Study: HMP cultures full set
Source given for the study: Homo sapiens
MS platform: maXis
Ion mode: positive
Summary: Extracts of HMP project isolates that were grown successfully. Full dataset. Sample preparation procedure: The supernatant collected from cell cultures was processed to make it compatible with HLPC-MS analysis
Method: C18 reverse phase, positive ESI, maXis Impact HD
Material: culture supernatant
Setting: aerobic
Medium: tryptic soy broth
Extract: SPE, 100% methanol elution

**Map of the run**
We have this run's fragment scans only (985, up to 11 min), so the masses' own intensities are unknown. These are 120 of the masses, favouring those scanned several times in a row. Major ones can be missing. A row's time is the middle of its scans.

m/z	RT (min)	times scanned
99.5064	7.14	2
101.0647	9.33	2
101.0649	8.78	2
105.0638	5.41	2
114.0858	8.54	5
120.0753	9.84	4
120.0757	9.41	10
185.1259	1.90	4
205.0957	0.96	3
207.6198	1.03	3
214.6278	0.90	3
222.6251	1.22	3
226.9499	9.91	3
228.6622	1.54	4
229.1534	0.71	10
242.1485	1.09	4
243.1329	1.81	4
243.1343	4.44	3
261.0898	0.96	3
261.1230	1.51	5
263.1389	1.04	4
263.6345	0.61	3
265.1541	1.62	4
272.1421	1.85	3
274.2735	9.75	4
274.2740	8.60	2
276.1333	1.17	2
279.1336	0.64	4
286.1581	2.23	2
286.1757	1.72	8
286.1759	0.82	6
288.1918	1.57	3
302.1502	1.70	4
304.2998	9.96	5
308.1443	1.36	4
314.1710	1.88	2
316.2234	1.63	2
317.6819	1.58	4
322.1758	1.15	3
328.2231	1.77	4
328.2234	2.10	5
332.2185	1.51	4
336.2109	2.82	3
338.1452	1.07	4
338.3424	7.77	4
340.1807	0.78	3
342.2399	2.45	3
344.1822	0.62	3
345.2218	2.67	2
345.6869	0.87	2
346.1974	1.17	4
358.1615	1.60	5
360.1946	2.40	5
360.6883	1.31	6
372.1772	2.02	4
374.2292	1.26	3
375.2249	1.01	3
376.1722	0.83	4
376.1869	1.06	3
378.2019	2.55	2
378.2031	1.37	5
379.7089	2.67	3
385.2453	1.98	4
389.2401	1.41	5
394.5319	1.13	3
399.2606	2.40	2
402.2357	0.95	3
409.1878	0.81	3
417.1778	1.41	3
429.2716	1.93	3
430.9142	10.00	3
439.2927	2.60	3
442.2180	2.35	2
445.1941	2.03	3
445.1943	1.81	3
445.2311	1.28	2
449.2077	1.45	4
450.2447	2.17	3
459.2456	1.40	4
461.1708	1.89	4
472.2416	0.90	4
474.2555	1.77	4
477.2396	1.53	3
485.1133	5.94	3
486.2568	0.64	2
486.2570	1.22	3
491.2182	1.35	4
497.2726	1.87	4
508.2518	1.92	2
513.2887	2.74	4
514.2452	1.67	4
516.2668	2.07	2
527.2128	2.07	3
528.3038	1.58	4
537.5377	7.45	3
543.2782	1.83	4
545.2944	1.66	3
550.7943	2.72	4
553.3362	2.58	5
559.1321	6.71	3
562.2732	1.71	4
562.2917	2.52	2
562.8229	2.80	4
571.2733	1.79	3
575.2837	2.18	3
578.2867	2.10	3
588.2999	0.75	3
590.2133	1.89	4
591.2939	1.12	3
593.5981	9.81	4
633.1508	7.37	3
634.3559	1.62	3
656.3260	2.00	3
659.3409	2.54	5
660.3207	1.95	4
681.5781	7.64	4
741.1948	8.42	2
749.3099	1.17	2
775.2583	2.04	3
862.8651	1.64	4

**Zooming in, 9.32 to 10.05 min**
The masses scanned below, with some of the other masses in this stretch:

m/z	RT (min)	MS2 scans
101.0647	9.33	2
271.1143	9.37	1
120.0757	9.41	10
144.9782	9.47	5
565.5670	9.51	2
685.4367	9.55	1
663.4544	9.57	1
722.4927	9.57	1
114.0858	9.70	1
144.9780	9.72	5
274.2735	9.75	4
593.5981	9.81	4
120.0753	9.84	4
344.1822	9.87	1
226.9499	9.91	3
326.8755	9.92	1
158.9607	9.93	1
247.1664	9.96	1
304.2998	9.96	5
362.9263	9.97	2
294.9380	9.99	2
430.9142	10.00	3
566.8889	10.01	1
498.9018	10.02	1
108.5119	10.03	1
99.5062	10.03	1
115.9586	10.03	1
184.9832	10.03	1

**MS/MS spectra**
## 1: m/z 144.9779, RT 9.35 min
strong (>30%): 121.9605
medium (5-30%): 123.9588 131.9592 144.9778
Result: Reads as inorganic or metal-containing ion.

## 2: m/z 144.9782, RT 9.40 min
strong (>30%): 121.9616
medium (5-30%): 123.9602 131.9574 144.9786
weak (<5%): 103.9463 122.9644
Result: Reads as inorganic or metal-containing ion. A better scan would help confirm this.

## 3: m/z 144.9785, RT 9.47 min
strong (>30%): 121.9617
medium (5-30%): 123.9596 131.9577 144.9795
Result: Reads as inorganic or metal-containing ion. A better scan would help confirm this.

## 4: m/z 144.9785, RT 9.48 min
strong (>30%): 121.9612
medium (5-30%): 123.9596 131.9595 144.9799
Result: Reads as inorganic or metal-containing ion. A better scan would help confirm this.

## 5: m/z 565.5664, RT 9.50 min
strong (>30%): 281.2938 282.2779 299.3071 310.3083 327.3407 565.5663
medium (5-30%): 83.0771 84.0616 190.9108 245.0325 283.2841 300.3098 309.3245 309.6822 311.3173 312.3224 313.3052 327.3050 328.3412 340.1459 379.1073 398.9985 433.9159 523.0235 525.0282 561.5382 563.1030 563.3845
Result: [M+H]+ of C36H72N2O2; probably N-[2-(hexadecanoylamino)ethyl]octadecanamide, CCCCCCCCCCCCCCCCCC(=O)NCCNC(=O)CCCCCCCCCCCCCCC or a near isomer.
Assigned peaks:
565.5663: C36H73N2O2+ (precursor)
310.3083: C20H40NO+
309.3245: C20H41N2+
299.3071: C18H39N2O+
282.2779: C18H36NO+
281.2938: C18H37N2+

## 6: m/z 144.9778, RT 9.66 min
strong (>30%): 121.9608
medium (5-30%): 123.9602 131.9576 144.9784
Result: Reads as inorganic or metal-containing ion.

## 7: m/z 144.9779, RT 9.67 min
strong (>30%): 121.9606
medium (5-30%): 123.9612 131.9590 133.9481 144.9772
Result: Reads as inorganic or metal-containing ion. A better scan would help confirm this.

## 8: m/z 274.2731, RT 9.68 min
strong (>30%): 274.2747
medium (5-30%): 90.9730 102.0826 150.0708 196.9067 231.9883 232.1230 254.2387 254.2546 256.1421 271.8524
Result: Ion formula probably C16H36NO2+. A better scan would help confirm this.

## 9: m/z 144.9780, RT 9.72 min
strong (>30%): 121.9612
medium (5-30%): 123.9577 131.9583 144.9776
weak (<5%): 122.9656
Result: Reads as inorganic or metal-containing ion. A better scan would help confirm this.

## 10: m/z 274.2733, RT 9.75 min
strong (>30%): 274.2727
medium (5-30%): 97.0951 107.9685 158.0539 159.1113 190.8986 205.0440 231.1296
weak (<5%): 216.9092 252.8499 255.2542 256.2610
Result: Ion formula probably C16H36NO2+.

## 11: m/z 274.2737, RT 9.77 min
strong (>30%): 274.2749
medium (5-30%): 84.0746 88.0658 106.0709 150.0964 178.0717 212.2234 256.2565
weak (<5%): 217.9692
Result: Composition C16H36NO2+; not identified further. A better scan would help confirm this.

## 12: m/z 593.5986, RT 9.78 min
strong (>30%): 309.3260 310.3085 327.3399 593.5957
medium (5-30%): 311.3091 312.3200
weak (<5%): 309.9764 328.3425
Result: Tentatively CCCCCCCCCCCCCCCCCC(=O)NCCNC(=O)CCCCCCCCCCCCCCCCC or a related isomer (C38H76N2O2, [M+H]+). A better scan would help confirm this.
Assigned peaks:
593.5957: C38H77N2O2+ (precursor)
310.3085: C20H40NO+
309.3260: C20H41N2+

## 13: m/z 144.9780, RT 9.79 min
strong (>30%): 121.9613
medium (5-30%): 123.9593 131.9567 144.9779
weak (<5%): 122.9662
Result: Reads as inorganic or metal-containing ion.

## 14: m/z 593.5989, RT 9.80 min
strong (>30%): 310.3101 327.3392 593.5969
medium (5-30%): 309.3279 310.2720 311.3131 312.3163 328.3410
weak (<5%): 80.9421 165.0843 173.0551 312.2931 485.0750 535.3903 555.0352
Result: Tentatively CCCCCCCCCCCCCCCCCC(=O)NCCNC(=O)CCCCCCCCCCCCCCCCC or a related isomer (C38H76N2O2, [M+H]+). Likely class: Fatty Acyls. A better scan would help confirm this.
Assigned peaks:
593.5969: C38H77N2O2+ (precursor)
310.3101: C20H40NO+
310.2720: C19H36NO2+
309.3279: C20H41N2+

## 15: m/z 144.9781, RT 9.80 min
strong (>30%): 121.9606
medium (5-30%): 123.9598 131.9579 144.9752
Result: Reads as inorganic or metal-containing ion.

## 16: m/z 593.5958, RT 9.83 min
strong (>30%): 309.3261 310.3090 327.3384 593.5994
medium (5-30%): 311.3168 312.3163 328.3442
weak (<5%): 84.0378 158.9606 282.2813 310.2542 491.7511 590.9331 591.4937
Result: [M+H]+ of C38H76N2O2; probably CCCCCCCCCCCCCCCCCC(=O)NCCNC(=O)CCCCCCCCCCCCCCCCC or a near isomer. Likely class: Fatty Acyls.
Assigned peaks:
593.5994: C38H77N2O2+ (precursor)
327.3384: C20H43N2O+
310.3090: C20H40NO+
309.3261: C20H41N2+

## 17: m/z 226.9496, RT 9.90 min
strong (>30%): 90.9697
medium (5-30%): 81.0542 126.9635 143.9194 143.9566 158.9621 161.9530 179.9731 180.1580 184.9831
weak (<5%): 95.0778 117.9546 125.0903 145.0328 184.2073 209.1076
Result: Ion formula probably C5H7O4S3+. A better scan would help confirm this. Much of the strong signal is not assigned to this ion.

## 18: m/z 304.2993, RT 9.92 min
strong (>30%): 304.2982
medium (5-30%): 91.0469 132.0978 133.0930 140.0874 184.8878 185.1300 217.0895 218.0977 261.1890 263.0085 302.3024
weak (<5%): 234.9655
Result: Composition C21H38N+; not identified further. A better scan would help confirm this.

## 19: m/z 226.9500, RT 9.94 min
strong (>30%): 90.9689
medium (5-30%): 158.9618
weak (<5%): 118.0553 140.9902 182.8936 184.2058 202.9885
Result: Ion formula probably C5H7O4S3+. A better scan would help confirm this. Much of the strong signal is not assigned to this ion.

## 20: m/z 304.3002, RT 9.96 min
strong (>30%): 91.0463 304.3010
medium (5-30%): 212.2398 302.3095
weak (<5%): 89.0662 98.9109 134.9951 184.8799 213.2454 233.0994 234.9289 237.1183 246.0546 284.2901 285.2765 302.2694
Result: Ion formula probably C21H38N+.

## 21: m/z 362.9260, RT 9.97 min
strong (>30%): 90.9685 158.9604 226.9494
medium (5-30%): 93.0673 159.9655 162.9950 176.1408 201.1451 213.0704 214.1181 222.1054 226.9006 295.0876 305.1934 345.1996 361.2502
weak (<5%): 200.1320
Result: Reads as salt cluster ion. A better scan would help confirm this.

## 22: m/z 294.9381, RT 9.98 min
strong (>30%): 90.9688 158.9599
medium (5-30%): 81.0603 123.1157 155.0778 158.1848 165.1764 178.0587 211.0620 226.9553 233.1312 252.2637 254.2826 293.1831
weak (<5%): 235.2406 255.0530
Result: Ion formula probably C6H8NaO6S3+. Another ion of the same compound would help confirm this. Much of the strong signal is not assigned to this ion.

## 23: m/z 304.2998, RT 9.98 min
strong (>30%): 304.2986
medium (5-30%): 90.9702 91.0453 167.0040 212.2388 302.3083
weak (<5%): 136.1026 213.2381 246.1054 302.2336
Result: Composition C21H38N+; not identified further. A better scan would help confirm this.

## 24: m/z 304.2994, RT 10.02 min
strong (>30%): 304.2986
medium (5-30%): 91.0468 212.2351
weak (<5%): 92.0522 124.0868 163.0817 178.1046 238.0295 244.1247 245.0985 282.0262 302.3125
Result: Composition C21H38N+; not identified further.

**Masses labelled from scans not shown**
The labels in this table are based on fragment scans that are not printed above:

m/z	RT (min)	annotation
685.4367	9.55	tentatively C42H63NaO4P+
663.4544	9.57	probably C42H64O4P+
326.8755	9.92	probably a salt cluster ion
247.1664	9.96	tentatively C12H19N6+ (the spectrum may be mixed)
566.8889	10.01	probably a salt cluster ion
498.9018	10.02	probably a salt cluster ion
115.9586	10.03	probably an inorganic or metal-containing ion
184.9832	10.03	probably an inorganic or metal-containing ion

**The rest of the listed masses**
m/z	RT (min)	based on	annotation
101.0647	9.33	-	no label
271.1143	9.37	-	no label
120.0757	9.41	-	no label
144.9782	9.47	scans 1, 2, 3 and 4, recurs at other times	probably an inorganic or metal-containing ion (perhaps background, or a peak's tail)
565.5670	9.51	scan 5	likely N-[2-(hexadecanoylamino)ethyl]octadecanamide or an isomer, C36H72N2O2 [M+H]+, usually a lab contaminant
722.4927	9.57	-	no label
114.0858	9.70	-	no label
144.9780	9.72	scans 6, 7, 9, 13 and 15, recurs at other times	probably an inorganic or metal-containing ion (perhaps background, or a peak's tail)
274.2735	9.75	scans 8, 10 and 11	tentatively C16H36NO2+
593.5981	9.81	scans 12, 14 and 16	likely CCCCCCCCCCCCCCCCCC(=O)NCCNC(=O)CCCCCCCCCCCCCCCCC or an isomer, C38H76N2O2 [M+H]+, usually a lab contaminant
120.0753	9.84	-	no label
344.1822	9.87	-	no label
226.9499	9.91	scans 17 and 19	tentatively C5H7O4S3+ (the spectrum may be mixed)
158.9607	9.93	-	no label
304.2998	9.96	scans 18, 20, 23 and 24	probably C21H38N+
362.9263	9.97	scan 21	probably a salt cluster ion
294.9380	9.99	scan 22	tentatively C6H8NaO6S3+ (the spectrum may be mixed)
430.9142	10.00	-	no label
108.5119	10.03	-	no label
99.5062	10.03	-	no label